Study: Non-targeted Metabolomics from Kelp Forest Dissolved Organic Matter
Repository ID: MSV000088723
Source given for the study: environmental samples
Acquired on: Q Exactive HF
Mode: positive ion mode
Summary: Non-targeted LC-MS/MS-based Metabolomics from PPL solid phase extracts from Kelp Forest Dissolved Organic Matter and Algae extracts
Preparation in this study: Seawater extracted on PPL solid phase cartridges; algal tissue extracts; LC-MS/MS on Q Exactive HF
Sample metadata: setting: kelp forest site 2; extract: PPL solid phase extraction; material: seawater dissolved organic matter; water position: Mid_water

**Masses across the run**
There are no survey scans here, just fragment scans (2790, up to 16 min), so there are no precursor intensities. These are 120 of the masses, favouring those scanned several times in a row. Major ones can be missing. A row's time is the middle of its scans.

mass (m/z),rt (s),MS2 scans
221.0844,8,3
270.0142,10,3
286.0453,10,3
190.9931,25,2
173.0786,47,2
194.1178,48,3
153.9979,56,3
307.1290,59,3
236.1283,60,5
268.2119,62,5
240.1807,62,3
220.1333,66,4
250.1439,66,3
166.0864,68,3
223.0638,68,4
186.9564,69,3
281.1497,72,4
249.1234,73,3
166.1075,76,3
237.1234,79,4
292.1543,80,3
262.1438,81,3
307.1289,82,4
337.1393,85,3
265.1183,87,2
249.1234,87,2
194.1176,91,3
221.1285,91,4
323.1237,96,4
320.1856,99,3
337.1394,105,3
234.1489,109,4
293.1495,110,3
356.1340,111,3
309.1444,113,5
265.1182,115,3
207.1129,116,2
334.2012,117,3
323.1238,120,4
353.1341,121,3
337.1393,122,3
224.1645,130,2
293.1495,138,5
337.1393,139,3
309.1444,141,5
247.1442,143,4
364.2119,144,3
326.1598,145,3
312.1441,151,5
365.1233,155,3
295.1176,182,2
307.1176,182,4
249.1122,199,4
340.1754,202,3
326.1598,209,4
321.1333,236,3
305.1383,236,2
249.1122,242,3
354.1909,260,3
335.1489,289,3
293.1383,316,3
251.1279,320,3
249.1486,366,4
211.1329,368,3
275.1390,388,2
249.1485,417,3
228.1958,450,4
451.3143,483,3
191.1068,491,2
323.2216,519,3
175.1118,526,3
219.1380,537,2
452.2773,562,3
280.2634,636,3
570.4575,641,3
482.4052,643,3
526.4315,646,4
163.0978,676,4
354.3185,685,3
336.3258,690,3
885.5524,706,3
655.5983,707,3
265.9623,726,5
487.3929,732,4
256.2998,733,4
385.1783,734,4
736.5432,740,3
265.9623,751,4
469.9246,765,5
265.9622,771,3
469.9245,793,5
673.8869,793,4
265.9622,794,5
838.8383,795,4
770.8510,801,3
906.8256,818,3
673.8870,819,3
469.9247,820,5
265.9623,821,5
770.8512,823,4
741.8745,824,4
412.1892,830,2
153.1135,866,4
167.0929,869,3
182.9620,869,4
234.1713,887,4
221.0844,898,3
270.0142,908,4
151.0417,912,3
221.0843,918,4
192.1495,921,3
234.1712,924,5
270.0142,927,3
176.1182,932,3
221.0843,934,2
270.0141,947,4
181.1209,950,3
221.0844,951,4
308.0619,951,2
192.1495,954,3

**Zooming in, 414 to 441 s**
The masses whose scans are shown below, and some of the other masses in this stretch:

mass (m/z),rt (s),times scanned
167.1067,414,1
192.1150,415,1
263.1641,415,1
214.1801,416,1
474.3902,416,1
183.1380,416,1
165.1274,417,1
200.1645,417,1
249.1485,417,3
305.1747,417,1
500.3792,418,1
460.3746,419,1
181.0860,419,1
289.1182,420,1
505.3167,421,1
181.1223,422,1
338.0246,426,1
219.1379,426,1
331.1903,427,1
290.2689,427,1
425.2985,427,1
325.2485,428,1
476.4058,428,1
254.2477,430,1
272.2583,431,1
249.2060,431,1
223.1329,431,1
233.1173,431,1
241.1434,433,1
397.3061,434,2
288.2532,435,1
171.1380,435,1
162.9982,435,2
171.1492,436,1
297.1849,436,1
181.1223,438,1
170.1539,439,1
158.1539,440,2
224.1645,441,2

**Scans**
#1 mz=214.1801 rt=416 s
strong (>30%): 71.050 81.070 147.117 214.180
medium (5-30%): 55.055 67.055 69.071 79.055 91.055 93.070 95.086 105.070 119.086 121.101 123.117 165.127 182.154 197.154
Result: Ion formula C12H24NO2+; adduct and structure open. (p = 1.00).
Peaks:
- 214.180 C12H24NO2+ (precursor)
- 197.154 C12H21O2+ (loss of NH3)
- 182.154 C11H20NO+ (loss of CH4O)
- 165.127 C11H17O+
- 147.117 C11H15+
- 123.117 C9H15+ (loss of C3H9NO2)
- 121.101 C9H13+
- 119.086 C9H11+
- 105.070 C8H9+
- 95.086 C7H11+
- 93.070 C7H9+
- 91.055 C7H7+
- 81.070 C6H9+
- 79.055 C6H7+
- 71.050 C4H7O+
- 69.071 C5H9+
- 67.055 C5H7+
- 55.055 C4H7+

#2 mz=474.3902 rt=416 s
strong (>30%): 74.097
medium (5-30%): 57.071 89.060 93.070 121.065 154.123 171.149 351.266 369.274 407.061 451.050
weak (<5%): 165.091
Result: Formula candidates: C25H52N3O5+, score 0.68. If right, neutral C25H51N3O5, [M+H]+. If C25H52N3O5+: assigned product ions: 171.149 C9H19N2O+, 165.091 C10H13O2+, 154.123 C9H16NO+, 121.065 C8H9O+, 93.070 C7H9+, 74.097 C4H12N+, 57.071 C4H9+.

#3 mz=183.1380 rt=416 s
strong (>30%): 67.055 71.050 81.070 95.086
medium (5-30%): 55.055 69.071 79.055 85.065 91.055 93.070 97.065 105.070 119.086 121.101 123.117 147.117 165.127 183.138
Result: Ion formula C11H19O2+; adduct and structure open. (p = 1.00).
Peaks:
- 183.138 C11H19O2+ (precursor)
- 165.127 C11H17O+ (loss of H2O)
- 147.117 C11H15+ (loss of 2 H2O)
- 123.117 C9H15+ (loss of C2H4O2)
- 121.101 C9H13+ (loss of C2H6O2)
- 119.086 C9H11+
- 105.070 C8H9+
- 97.065 C6H9O+ (loss of C5H10O)
- 95.086 C7H11+ (loss of C4H8O2)
- 93.070 C7H9+ (loss of C4H10O2)
- 91.055 C7H7+
- 85.065 C5H9O+ (loss of C6H10O)
- 81.070 C6H9+
- 79.055 C6H7+
- 71.050 C4H7O+
- 69.071 C5H9+
- 67.055 C5H7+
- 55.055 C4H7+

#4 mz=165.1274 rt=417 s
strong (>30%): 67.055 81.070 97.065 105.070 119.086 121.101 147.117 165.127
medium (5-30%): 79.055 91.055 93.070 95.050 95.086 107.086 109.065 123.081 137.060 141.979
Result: Ion formula C11H17O+; adduct and structure open. (p = 1.00).
Peaks:
- 165.127 C11H17O+ (precursor)
- 147.117 C11H15+ (loss of H2O)
- 123.081 C8H11O+ (loss of C3H6)
- 121.101 C9H13+ (loss of C2H4O)
- 119.086 C9H11+ (loss of C2H6O)
- 109.065 C7H9O+ (loss of C4H8)
- 107.086 C8H11+ (loss of C3H6O)
- 105.070 C8H9+ (loss of C3H8O)
- 97.065 C6H9O+ (loss of C5H8)
- 95.086 C7H11+ (loss of C4H6O)
- 95.050 C6H7O+ (loss of C5H10)
- 93.070 C7H9+ (loss of C4H8O)
- 91.055 C7H7+ (loss of C4H10O)
- 81.070 C6H9+ (loss of C5H8O)
- 79.055 C6H7+ (loss of C5H10O)
- 67.055 C5H7+ (loss of C6H10O)

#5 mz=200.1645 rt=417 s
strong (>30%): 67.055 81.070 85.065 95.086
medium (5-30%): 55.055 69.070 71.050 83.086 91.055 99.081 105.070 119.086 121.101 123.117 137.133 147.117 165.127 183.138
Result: Ion formula C11H22NO2+; adduct and structure open. (p = 0.96).
Peaks:
- 183.138 C11H19O2+ (loss of NH3)
- 165.127 C11H17O+ (loss of H2O + NH3)
- 147.117 C11H15+ (loss of 2 H2O + NH3)
- 137.133 C10H17+ (loss of CH5NO2)
- 123.117 C9H15+ (loss of C2H7NO2)
- 121.101 C9H13+
- 119.086 C9H11+
- 105.070 C8H9+
- 99.081 C6H11O+
- 95.086 C7H11+
- 91.055 C7H7+
- 85.065 C5H9O+
- 83.086 C6H11+
- 81.070 C6H9+
- 71.050 C4H7O+
- 69.070 C5H9+
- 67.055 C5H7+
- 55.055 C4H7+

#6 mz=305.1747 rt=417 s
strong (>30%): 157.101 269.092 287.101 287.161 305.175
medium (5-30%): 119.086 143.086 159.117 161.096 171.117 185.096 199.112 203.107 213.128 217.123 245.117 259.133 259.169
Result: Ion formula C18H25O4+; adduct and structure open. (p = 1.00).
Peaks:
- 305.175 C18H25O4+ (precursor)
- 259.133 C16H19O3+ (loss of C2H6O)
- 217.123 C14H17O2+ (loss of C4H8O2)
- 213.128 C15H17O+ (loss of C3H8O3)
- 203.107 C13H15O2+
- 199.112 C14H15O+
- 185.096 C13H13O+
- 171.117 C13H15+
- 161.096 C11H13O+
- 159.117 C12H15+
- 157.101 C12H13+
- 143.086 C11H11+
- 119.086 C9H11+

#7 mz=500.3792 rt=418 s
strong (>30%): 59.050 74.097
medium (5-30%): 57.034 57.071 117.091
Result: Ion formula C24H54NO9+; adduct and structure open. (p = 0.97).
Peaks:
- 117.091 C6H13O2+
- 59.050 C3H7O+
- 57.071 C4H9+
- 57.034 C3H5O+

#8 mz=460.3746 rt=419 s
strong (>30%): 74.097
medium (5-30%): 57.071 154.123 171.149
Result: Formula candidates: C24H50N3O5+, score 0.47. Low-mass fragments fit 171.149 C9H19N2O+, 74.097 C4H12N+.

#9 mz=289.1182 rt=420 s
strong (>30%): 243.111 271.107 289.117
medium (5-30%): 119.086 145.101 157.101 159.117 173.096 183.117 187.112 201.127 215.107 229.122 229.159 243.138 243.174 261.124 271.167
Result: Losses from the precursor: CO to 261.124. Low-mass fragments fit 159.117 C12H15+, 145.101 C11H13+, 119.086 C9H11+.

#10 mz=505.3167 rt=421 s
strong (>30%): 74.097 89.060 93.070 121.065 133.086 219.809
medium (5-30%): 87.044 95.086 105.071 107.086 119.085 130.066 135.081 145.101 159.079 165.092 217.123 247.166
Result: Low-mass fragments fit 165.092 C10H13O2+, 135.081 C9H11O+, 133.086 C6H13O3+, 121.065 C8H9O+, 107.086 C8H11+, 105.071 C8H9+, 95.086 C7H11+, 93.070 C7H9+, 89.060 C4H9O2+, 87.044 C4H7O2+, 74.097 C4H12N+. Possible markers: 133.086 (polyethylene glycol unit), 89.060 (polyethylene glycol unit).

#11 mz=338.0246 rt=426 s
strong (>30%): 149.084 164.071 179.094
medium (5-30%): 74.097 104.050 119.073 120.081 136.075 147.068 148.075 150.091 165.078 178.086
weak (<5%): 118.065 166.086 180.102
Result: Low-mass fragments fit 120.081 C8H10N+, 104.050 C7H6N+, 74.097 C4H12N+.

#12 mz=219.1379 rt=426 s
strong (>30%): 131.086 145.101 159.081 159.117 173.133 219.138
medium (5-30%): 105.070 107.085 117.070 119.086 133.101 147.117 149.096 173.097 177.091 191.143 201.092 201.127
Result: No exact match. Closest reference: parthenolide, C=C1C(=O)OC2C1CCC(C)=CCCC1(C)OC21 ([M+H-H2O]+ 231.1380), shifted by -12.0000 (-C). That gives C14H19O2+. Treat the relationship as a lead only.
Peaks:
- 219.138 C14H19O2+ (precursor)
- 201.127 C14H17O+ (loss of H2O)
- 191.143 C13H19O+ (loss of CO)
- 177.091 C11H13O2+ (loss of C3H6)
- 173.133 C13H17+ (loss of CH2O2)
- 173.097 C12H13O+ (loss of C2H6O)
- 159.117 C12H15+ (loss of C2H4O2)
- 159.081 C11H11O+ (loss of C3H8O)
- 149.096 C10H13O+ (loss of C4H6O)
- 147.117 C11H15+ (loss of C3H4O2)
- 145.101 C11H13+ (loss of C3H6O2)
- 133.101 C10H13+ (loss of C4H6O2)
- 131.086 C10H11+ (loss of C4H8O2)
- 119.086 C9H11+
- 117.070 C9H9+
- 107.085 C8H11+
- 105.070 C8H9+

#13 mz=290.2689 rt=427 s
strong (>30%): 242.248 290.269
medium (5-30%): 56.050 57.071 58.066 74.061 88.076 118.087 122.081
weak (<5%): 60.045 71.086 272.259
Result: C16H36NO3+; most likely C16H35NO3 as [M+H]+. No structure assigned. (p = 0.90).
Candidates for C16H35NO3 [M+H]+, with the chance of each:
- N,N-bis(2-hydroxyethyl)dodecan-1-amine oxide, CCCCCCCCCCCC[N+]([O-])(CCO)CCO (0.49)
- something else (0.51)
Peaks:
- 290.269 C16H36NO3+ (precursor)
- 272.259 C16H34NO2+ (loss of H2O)
- 242.248 C15H32NO+ (loss of CH4O2)
- 122.081 C4H12NO3+
- 118.087 C5H12NO2+
- 88.076 C4H10NO+
- 74.061 C3H8NO+
- 71.086 C5H11+
- 60.045 C2H6NO+
- 58.066 C3H8N+
- 57.071 C4H9+
- 56.050 C3H6N+

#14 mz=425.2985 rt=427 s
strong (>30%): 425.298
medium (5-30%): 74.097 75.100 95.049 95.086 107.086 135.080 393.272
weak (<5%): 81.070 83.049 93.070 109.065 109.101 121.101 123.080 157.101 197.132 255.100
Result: Losses from the precursor: CH4O to 393.272. Low-mass fragments fit 121.101 C9H13+, 109.101 C8H13+, 109.065 C7H9O+, 107.086 C8H11+, 95.086 C7H11+, 95.049 C6H7O+, 93.070 C7H9+, 83.049 C5H7O+, 81.070 C6H9+.

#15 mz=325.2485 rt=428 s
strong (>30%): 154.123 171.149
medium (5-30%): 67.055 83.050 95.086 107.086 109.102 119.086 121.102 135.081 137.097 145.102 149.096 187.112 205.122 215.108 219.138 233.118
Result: C18H33N2O3+; most likely C18H32N2O3 as [M+H]+. No structure assigned. (p = 0.87).
Peaks:
- 171.149 C9H19N2O+
- 154.123 C9H16NO+
- 149.096 C10H13O+
- 145.102 C11H13+
- 137.097 C9H13O+
- 135.081 C9H11O+
- 121.102 C9H13+
- 119.086 C9H11+
- 109.102 C8H13+
- 107.086 C8H11+
- 95.086 C7H11+
- 83.050 C5H7O+
- 67.055 C5H7+

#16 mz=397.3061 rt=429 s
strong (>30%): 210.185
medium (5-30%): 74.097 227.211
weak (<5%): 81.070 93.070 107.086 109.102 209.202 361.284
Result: C22H41N2O4+; most likely C22H40N2O4 as [M+H]+. No structure assigned. (p = 0.82).
Peaks:
- 210.185 C13H24NO+
- 209.202 C13H25N2+
- 109.102 C8H13+
- 107.086 C8H11+
- 93.070 C7H9+
- 81.070 C6H9+
- 74.097 C4H12N+

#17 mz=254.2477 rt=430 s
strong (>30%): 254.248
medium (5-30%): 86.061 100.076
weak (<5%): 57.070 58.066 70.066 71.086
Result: Ion formula C16H32NO+; adduct and structure open. (p = 0.99).
Peaks:
- 254.248 C16H32NO+ (precursor)
- 100.076 C5H10NO+
- 86.061 C4H8NO+
- 71.086 C5H11+
- 70.066 C4H8N+
- 58.066 C3H8N+
- 57.070 C4H9+

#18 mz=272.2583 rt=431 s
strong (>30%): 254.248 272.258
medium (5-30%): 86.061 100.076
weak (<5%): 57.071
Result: C16H34NO2+; most likely C16H33NO2 as [M+H]+. No structure assigned. (p = 0.81).
Candidates for C16H33NO2 [M+H]+, with the chance of each:
- CCCCCCCCCCCCN1CCOC(O)C1 (in silico) (0.11)
- something else (0.89)
Peaks:
- 272.258 C16H34NO2+ (precursor)
- 254.248 C16H32NO+ (loss of H2O)
- 100.076 C5H10NO+
- 86.061 C4H8NO+
- 57.071 C4H9+

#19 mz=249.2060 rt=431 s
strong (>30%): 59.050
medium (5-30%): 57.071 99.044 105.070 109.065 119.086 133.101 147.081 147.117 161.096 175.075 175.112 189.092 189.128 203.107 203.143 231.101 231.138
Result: C13H29O4+; most likely C13H28O4 as [M+H]+. No structure assigned. (p = 0.94).
Peaks:
- 147.117 C11H15+
- 133.101 C10H13+
- 119.086 C9H11+
- 109.065 C7H9O+
- 105.070 C8H9+
- 99.044 C5H7O2+
- 59.050 C3H7O+
- 57.071 C4H9+

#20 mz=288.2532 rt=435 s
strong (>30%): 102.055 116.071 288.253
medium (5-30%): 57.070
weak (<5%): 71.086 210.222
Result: Likely 2-(dodecylamino)-3-hydroxybutanoic acid, CCCCCCCCCCCCNC(C(=O)O)C(C)O or a close isomer (C16H33NO3, [M+H]+). (p = 0.78).
Candidates for C16H33NO3 [M+H]+, with the chance of each:
- 2-(dodecylamino)-3-hydroxybutanoic acid, CCCCCCCCCCCCNC(C(=O)O)C(C)O (0.34)
- 3-[2-hydroxydodecyl(methyl)amino]propanoic acid, CCCCCCCCCCC(O)CN(C)CCC(=O)O (0.06)
- something else (0.60)
Peaks:
- 288.253 C16H34NO3+ (precursor)
- 210.222 C14H28N+ (loss of C2H6O3)
- 116.071 C5H10NO2+
- 102.055 C4H8NO2+
- 71.086 C5H11+
- 57.070 C4H9+

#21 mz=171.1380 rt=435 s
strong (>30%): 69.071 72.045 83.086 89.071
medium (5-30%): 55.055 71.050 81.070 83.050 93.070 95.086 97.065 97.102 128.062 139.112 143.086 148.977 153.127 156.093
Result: C10H19O2+; most likely C10H18O2 as [M+H]+. No structure assigned.

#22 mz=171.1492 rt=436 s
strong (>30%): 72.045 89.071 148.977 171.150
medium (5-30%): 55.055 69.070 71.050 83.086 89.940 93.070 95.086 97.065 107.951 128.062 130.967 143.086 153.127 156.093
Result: [M+H]+ of C9H18N2O; best candidate, uncertain: 3-Cyclohexyl-1,1-dimethylurea, CN(C)C(=O)NC1CCCCC1. (p = 0.51).
Candidates for C9H18N2O [M+H]+, with the chance of each:
- 3-Cyclohexyl-1,1-dimethylurea, CN(C)C(=O)NC1CCCCC1 (0.51)
- something else (0.49)
Peaks:
- 171.150 C9H19N2O+ (precursor)
- 97.065 C6H9O+ (loss of C3H10N2)
- 95.086 C7H11+ (loss of C2H8N2O)
- 93.070 C7H9+
- 89.071 C3H9N2O+ (loss of C6H10)
- 83.086 C6H11+ (loss of C3H8N2O)
- 72.045 C3H6NO+ (loss of C6H13N)
- 71.050 C4H7O+
- 69.070 C5H9+
- 55.055 C4H7+

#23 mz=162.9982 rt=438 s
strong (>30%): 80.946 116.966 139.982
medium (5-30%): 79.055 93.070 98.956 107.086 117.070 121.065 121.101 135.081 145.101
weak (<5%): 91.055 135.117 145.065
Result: Likely inorganic or metal-containing ion. A better scan would help confirm this. (p = 0.78)

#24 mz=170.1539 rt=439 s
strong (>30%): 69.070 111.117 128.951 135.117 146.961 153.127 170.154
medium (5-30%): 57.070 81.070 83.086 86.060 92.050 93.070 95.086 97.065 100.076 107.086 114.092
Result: C10H20NO+; most likely C10H19NO as [M+H]+. No structure assigned. (p = 0.74).
Peaks:
- 170.154 C10H20NO+ (precursor)
- 153.127 C10H17O+ (loss of NH3)
- 135.117 C10H15+ (loss of H2O + NH3)
- 114.092 C6H12NO+ (loss of C4H8)
- 111.117 C8H15+ (loss of C2H5NO)
- 107.086 C8H11+
- 100.076 C5H10NO+ (loss of C5H10)
- 97.065 C6H9O+ (loss of C4H11N)
- 95.086 C7H11+ (loss of C3H9NO)
- 93.070 C7H9+
- 86.060 C4H8NO+ (loss of C6H12)
- 83.086 C6H11+ (loss of C4H9NO)
- 81.070 C6H9+ (loss of C4H11NO)
- 69.070 C5H9+
- 57.070 C4H9+

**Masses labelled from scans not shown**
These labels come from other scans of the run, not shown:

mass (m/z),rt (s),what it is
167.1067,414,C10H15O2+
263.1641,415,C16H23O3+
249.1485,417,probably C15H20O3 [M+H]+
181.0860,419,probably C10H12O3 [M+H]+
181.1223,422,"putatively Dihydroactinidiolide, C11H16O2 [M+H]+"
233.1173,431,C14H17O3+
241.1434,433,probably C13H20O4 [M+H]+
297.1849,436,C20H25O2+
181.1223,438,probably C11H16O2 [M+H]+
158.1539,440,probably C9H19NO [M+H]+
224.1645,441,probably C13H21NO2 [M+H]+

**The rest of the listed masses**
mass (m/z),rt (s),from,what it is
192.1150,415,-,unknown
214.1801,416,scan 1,C12H24NO2+
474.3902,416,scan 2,unknown
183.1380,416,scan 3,C11H19O2+
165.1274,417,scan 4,C11H17O+
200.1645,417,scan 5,C11H22NO2+
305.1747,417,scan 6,C18H25O4+
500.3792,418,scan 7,C24H54NO9+
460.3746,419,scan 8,unknown
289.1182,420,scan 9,unknown
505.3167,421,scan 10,unknown
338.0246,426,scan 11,unknown
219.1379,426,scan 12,C14H19O2+
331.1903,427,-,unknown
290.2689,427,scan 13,probably C16H35NO3 [M+H]+
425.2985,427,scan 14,unknown
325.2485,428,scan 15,probably C18H32N2O3 [M+H]+
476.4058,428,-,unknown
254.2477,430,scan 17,C16H32NO+
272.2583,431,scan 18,probably C16H33NO2 [M+H]+
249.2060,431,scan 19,probably C13H28O4 [M+H]+
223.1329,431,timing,probably [M+H-H2O]+ of the molecule that gives 241.1434 (C13H20O4)
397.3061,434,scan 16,probably C22H40N2O4 [M+H]+
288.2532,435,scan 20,"likely 2-(dodecylamino)-3-hydroxybutanoic acid or an isomer, C16H33NO3 [M+H]+"
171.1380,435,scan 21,probably C10H18O2 [M+H]+
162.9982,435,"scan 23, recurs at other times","probably an inorganic or metal-containing ion (perhaps background, or a peak's tail)"
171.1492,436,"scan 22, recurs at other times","tentatively 3-Cyclohexyl-1,1-dimethylurea, C9H18N2O [M+H]+ (perhaps background, or a peak's tail)"
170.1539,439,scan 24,probably C10H19NO [M+H]+

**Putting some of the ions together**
- At 433 s, 2 masses probably come from one molecule, C13H20O4: 241.1434 [M+H]+ and 223.1329 [M+H-H2O]+.